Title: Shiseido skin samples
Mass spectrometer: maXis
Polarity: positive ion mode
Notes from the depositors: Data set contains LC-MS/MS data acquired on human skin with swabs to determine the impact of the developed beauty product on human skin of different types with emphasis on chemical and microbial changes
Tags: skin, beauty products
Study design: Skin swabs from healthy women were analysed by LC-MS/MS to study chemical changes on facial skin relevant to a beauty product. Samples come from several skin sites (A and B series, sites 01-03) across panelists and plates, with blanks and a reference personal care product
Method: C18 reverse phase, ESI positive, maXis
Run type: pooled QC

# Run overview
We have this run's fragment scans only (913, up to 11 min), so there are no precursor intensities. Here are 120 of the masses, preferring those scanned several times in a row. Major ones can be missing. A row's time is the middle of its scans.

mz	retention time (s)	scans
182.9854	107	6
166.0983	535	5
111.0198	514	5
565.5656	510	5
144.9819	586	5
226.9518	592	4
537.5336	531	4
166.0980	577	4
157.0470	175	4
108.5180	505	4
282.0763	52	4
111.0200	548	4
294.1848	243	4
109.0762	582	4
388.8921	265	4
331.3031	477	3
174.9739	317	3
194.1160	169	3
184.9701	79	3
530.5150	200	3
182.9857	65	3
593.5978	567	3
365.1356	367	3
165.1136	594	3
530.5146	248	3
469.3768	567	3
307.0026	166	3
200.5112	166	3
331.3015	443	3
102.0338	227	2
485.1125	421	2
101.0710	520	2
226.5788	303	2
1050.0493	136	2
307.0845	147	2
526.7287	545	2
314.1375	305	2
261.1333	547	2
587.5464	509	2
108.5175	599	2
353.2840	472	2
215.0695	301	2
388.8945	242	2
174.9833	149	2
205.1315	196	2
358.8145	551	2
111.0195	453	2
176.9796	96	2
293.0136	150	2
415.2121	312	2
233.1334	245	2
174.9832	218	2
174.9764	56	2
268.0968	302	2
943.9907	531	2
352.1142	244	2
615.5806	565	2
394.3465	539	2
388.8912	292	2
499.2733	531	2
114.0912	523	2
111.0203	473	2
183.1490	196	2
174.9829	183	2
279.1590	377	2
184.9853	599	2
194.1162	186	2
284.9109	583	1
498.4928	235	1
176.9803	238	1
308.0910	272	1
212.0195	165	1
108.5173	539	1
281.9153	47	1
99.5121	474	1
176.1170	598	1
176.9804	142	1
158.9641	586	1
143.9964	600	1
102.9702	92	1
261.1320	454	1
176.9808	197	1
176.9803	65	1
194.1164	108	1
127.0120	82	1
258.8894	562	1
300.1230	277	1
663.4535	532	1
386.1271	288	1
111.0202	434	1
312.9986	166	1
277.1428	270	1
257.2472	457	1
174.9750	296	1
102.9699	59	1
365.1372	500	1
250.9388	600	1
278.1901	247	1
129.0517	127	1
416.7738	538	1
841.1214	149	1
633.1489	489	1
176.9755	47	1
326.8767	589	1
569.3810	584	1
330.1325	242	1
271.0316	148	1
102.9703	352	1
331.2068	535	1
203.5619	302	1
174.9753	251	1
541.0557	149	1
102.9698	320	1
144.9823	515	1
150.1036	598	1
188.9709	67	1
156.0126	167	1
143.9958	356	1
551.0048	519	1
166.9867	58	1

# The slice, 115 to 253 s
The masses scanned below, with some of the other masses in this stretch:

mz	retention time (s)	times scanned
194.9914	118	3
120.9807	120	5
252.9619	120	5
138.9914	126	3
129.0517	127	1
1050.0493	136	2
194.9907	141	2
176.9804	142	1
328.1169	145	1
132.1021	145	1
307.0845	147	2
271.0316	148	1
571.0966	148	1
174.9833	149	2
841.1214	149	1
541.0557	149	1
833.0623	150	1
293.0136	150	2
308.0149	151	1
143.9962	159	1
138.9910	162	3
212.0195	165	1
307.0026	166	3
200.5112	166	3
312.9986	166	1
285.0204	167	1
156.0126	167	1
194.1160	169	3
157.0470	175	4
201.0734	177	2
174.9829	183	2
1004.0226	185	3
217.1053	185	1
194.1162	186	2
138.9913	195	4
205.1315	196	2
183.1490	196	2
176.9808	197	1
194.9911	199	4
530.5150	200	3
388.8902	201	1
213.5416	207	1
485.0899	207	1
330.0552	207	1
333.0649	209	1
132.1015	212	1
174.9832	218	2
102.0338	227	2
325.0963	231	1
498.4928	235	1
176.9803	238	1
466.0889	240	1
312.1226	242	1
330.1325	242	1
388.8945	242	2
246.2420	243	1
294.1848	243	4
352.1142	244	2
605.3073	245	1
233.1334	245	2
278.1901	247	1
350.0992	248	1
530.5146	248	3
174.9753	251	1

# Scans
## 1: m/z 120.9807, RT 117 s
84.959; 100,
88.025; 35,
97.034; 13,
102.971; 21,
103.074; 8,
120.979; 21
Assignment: Likely inorganic or metal-containing ion. A better scan would help confirm this. (p = 0.75)

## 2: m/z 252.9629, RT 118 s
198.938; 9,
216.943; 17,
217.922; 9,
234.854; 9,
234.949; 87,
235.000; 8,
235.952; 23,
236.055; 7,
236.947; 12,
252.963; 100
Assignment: Likely inorganic or metal-containing ion. (p = 0.80)

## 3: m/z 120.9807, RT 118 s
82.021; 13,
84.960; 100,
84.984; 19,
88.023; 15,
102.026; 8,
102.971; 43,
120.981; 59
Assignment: Likely inorganic or metal-containing ion. A better scan would help confirm this. (p = 0.74)

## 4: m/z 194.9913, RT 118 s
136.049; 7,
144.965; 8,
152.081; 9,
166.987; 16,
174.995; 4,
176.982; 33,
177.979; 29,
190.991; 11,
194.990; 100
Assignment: Ion formula probably C6H4NaO6+. A better scan would help confirm this.

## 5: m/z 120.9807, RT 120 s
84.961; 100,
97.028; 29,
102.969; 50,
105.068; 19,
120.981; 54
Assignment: Likely inorganic or metal-containing ion. A better scan would help confirm this. (p = 0.77)

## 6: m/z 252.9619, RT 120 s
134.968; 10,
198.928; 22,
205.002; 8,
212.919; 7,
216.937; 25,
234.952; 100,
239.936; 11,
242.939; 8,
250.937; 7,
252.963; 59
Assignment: Likely inorganic or metal-containing ion. (p = 0.80)

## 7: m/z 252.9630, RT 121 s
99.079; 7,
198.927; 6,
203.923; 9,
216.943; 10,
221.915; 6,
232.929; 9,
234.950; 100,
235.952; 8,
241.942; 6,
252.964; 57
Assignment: Likely inorganic or metal-containing ion. (p = 0.80)

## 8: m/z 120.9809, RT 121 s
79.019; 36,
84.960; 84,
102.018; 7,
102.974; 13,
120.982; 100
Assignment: Likely inorganic or metal-containing ion. A better scan would help confirm this. (p = 0.75)

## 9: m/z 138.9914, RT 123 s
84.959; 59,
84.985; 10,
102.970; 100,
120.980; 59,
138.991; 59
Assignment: Likely calcium adduct ion: CaCH7O5+. (p = 0.79)

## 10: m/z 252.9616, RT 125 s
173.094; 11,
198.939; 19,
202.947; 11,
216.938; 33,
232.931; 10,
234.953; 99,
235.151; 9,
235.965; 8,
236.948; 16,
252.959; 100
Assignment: Likely inorganic or metal-containing ion. (p = 0.80)

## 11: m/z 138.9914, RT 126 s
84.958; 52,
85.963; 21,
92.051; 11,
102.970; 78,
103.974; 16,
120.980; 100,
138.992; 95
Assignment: Likely calcium adduct ion: CaCH7O5+. (p = 0.79)

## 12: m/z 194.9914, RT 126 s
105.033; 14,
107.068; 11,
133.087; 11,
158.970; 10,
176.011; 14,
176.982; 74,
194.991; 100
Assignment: Likely inorganic or metal-containing ion. (p = 0.80)

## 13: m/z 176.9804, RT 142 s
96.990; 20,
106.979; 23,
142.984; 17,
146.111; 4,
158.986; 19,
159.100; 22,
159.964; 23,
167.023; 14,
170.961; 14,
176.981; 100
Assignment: Likely inorganic or metal-containing ion. A better scan would help confirm this. (p = 0.71)

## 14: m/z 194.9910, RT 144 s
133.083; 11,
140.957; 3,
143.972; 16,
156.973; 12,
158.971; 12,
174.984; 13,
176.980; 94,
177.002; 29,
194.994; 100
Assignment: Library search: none. No confident formula. Precursor loses H2O to 176.980, HF to 174.984, 2 H2O to 158.971.

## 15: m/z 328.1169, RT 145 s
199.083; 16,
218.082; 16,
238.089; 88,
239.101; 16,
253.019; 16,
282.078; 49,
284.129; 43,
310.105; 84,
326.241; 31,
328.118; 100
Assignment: Likely formula C18H17NO5 ([M+H]+, ion C18H18NO5+). A better scan would help confirm this. (p = 0.86).
Assigned peaks:
- 218.082 C12H12NO3+
- 238.089 C15H12NO2+ (C3H6O3 lost)
- 282.078 C16H12NO4+ (C2H6O lost)
- 284.129 C17H18NO3+ (CO2 lost)
- 310.105 C18H16NO4+ (H2O lost)
- 328.118 precursor

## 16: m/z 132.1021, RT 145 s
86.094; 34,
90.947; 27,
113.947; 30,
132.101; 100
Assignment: Composition C6H14NO2+; not identified further.

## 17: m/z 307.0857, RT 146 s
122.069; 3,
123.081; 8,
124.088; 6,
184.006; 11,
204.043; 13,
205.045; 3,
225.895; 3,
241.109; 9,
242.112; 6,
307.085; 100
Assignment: Ion formula probably C13H15N4O3S+. (p = 0.58).
Candidates for C13H14N4O3S [M+H]+, with the chance of each:
- formylsulfamethin, Cc1cc(NS(=O)(=O)c2ccc(NC=O)cc2)nc(C)n1: 11%
- C=Nc1ccc(S(=O)(=O)Nc2nc(C)cc(C)n2)cc1O (in silico): 9%
- something else: 80%
Assigned peaks:
- 123.081 C8H11O+
- 184.006 C7H6NO3S+
- 204.043 C6H10N3O3S+
- 241.109 C13H13N4O+ (H2O2S lost)
- 307.085 precursor

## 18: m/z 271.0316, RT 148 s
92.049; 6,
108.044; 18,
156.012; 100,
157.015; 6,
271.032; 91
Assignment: Neutral formula C9H10N4O2S2 ([M+H]+); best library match sulfamethizole, SMILES Cc1nnc(NS(=O)(=O)c2ccc(N)cc2)s1.
Assigned peaks:
- 92.049 C6H6N+
- 108.044 C6H6NO+
- 156.012 C6H6NO2S+
- 271.032 precursor

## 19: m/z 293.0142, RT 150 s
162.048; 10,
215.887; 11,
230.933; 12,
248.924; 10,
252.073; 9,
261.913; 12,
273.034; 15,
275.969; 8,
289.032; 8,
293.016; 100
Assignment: Appears at about the same time as scan 18, and together they fit one molecule, C9H10N4O2S2, as [M+H]+ there and [M+Na]+ here. So this ion is probably C9H10N4NaO2S2+.

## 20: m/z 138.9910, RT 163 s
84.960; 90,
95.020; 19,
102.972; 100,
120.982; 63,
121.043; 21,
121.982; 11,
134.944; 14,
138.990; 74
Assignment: Likely calcium adduct ion: CaCH7O5+. (p = 0.79)

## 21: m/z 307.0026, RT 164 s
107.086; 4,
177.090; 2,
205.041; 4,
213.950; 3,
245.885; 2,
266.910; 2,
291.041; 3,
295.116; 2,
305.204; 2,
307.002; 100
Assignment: Composition C10H9ClN4NaO2S+; not identified further. This ion alone may not settle the call.

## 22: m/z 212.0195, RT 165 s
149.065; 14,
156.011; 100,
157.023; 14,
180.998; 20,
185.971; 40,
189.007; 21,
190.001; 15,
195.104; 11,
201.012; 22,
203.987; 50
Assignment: Likely iron adduct ion: FeC8H14NS+. A better scan would help confirm this. (p = 0.86)

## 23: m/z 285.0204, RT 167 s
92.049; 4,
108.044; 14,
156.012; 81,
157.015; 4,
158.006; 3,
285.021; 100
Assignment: Sulfachloropyridazine, Nc1ccc(S(=O)(=O)Nc2ccc(Cl)nn2)cc1; C10H9ClN4O2S, [M+H]+. No standard was run. (p = 0.91).
Candidates for C10H9ClN4O2S [M+H]+, with the chance of each:
- Sulfachloropyridazine, Nc1ccc(S(=O)(=O)Nc2ccc(Cl)nn2)cc1: 91%
- Sulfaclozine, Nc1ccc(S(=O)(=O)Nc2cncc(Cl)n2)cc1: 4%
- something else: 5%
Assigned peaks:
- 92.049 C6H6N+
- 108.044 C6H6NO+
- 156.012 C6H6NO2S+
- 285.021 precursor

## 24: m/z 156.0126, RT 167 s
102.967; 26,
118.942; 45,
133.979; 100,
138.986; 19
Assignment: Ion formula probably C6H6NO2S+. May be an in-source fragment. Much of the strong signal is not assigned to this ion.

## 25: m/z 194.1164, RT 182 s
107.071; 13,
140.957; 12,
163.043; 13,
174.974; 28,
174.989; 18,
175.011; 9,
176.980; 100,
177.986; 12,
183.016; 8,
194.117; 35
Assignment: Ion formula probably C11H16NO2+. A better scan would help confirm this. Much of the strong signal is not assigned to this ion.

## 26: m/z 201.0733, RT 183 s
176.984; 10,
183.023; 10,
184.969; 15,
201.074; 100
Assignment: Likely inorganic or metal-containing ion. A better scan would help confirm this. (p = 0.77)

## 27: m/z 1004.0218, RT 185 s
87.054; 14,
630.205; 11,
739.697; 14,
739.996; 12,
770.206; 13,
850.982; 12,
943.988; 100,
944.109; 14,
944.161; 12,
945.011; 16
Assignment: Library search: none. No confident formula.

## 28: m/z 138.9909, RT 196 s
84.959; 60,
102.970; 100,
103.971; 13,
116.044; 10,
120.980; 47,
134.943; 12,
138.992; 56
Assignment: Likely calcium adduct ion: CaCH7O5+. (p = 0.79)

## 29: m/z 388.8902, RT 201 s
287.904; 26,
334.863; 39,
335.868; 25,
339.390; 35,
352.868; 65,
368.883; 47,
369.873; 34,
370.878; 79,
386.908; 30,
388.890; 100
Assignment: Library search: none. No confident formula. Precursor loses H2O to 370.878, HF to 368.883, 2 H2O to 352.868.

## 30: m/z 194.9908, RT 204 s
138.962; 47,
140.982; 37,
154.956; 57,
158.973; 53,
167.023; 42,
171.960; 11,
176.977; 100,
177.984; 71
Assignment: Likely inorganic or metal-containing ion. A better scan would help confirm this. (p = 0.66)

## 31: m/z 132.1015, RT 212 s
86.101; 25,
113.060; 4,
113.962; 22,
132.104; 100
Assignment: Ion formula probably C6H14NO2+.

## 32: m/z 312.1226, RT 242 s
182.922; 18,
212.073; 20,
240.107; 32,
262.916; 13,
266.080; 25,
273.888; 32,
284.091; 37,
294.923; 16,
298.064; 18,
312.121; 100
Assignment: Ion formula probably C18H18NO4+.

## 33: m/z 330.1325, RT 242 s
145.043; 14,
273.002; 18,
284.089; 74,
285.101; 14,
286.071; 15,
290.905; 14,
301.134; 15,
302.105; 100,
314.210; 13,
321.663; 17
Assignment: Likely formula C18H19NO5 ([M+H]+, ion C18H20NO5+). A better scan would help confirm this. (p = 0.88).
Assigned peaks:
- 284.089 C16H14NO4+ (C2H6O lost)
- 286.071 C15H12NO5+ (C3H8 lost)
- 302.105 C16H16NO5+ (C2H4 lost)

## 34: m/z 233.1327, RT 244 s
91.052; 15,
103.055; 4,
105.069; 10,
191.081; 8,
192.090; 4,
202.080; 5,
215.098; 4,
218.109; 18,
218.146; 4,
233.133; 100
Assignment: Composition C18H17+; not identified further. A better scan would help confirm this.

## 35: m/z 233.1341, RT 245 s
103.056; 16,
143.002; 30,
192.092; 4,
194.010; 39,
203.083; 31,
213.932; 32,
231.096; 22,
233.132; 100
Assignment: Composition C18H17+; not identified further. A better scan would help confirm this.

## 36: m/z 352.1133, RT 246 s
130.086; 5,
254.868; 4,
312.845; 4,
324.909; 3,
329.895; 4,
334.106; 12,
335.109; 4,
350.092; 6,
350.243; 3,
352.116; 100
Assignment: Appears at about the same time as scan 33, and the two masses fit one molecule, C18H19NO5, as [M+H]+ there and [M+Na]+ here. The ion is then C18H19NNaO5+.

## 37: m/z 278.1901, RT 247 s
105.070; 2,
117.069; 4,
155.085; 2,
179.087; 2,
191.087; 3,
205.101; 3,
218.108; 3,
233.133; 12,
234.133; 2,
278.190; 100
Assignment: [M+H]+, C20H23N, CN(C)CCC=C1c2ccccc2CCc2ccccc21, Amitriptyline [level 2].
Assigned peaks:
- 105.070 C8H9+
- 117.069 C9H9+
- 155.085 C12H11+
- 179.087 C14H11+ (C6H13N lost)
- 191.087 C15H11+ (C5H13N lost)
- 205.101 C16H13+ (C4H11N lost)
- 233.133 C18H17+ (C2H7N lost)
- 278.190 precursor

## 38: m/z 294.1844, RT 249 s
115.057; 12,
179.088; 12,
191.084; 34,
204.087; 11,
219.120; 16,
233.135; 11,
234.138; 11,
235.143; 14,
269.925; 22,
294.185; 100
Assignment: Ion formula probably C20H24NO+. A better scan would help confirm this.

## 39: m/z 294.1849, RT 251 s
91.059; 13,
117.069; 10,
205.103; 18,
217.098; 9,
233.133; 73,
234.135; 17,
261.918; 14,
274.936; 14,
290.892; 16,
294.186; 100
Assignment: Ion formula probably C20H24NO+. (p = 0.57).
Assigned peaks:
- 117.069 C9H9+
- 205.103 C16H13+ (C4H11NO lost)
- 233.133 C18H17+ (C2H7NO lost)
- 294.186 precursor

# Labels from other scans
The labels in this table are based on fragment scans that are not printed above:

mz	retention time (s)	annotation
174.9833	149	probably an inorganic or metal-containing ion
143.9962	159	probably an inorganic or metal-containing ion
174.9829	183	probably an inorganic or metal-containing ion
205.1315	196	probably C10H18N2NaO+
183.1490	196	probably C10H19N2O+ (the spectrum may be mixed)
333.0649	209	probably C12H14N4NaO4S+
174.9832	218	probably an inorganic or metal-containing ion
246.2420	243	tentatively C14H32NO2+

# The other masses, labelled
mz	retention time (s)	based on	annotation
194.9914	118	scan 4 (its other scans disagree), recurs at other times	tentatively C6H4NaO6+ (perhaps background, or a peak's tail)
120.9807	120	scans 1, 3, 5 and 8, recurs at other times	probably an inorganic or metal-containing ion (perhaps background, or a peak's tail)
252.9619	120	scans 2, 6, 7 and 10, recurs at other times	probably an inorganic or metal-containing ion (perhaps background, or a peak's tail)
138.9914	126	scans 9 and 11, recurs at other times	probably a calcium adduct ion (perhaps background, or a peak's tail)
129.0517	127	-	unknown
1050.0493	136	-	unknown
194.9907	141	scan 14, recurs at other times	unknown (perhaps background, or a peak's tail)
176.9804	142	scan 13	probably an inorganic or metal-containing ion
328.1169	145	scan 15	probably C18H17NO5 [M+H]+
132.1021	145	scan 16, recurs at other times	probably C6H14NO2+ (perhaps background, or a peak's tail)
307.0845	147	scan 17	tentatively C13H15N4O3S+
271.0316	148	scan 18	putatively sulfamethizole, C9H10N4O2S2 [M+H]+, often an added standard
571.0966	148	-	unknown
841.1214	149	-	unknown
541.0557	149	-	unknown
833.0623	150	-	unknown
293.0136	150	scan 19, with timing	probably [M+Na]+ of the molecule that gives 271.0316 (putatively sulfamethizole), often an added standard
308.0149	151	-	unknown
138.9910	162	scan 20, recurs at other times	probably a calcium adduct ion (perhaps background, or a peak's tail)
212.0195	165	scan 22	probably an iron adduct ion
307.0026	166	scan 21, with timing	probably [M+Na]+ of the molecule that gives 285.0204 (Sulfachloropyridazine), often an added standard
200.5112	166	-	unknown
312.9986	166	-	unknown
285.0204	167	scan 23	Sulfachloropyridazine, C10H9ClN4O2S [M+H]+, often an added standard
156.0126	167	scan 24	tentatively C6H6NO2S+ (the spectrum may be mixed)
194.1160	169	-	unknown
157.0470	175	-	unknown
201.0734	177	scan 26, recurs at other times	probably an inorganic or metal-containing ion (perhaps background, or a peak's tail)
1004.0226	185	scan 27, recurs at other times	unknown (perhaps background, or a peak's tail)
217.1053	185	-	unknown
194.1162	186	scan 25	tentatively C11H16NO2+ (the spectrum may be mixed)
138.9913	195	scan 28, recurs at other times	probably a calcium adduct ion (perhaps background, or a peak's tail)
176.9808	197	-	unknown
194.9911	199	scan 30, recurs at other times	probably an inorganic or metal-containing ion (perhaps background, or a peak's tail)
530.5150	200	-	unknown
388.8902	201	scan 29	unknown
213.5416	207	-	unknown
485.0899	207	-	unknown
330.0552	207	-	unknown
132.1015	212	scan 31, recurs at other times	tentatively C6H14NO2+ (perhaps background, or a peak's tail)
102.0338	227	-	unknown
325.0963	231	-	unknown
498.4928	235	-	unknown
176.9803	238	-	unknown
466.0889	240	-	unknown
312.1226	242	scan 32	tentatively C18H18NO4+
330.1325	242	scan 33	probably C18H19NO5 [M+H]+
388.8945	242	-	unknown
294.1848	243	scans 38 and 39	tentatively C20H24NO+
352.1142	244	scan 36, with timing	probably [M+Na]+ of the molecule that gives 330.1325 (C18H19NO5)
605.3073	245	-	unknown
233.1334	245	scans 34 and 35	probably C18H17+
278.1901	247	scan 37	putatively Amitriptyline, C20H23N [M+H]+
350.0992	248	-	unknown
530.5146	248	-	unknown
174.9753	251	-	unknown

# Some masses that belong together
- At 148 s, 2 masses probably come from one molecule, putatively sulfamethizole (C9H10N4O2S2), often an added standard: 271.0316 [M+H]+ and 293.0136 [M+Na]+.
- At 167 s, 2 masses probably come from one molecule, Sulfachloropyridazine (C10H9ClN4O2S), often an added standard: 285.0204 [M+H]+ and 307.0026 [M+Na]+.
- At 242 s, 2 masses probably come from one molecule, C18H19NO5: 330.1325 [M+H]+ and 352.1142 [M+Na]+.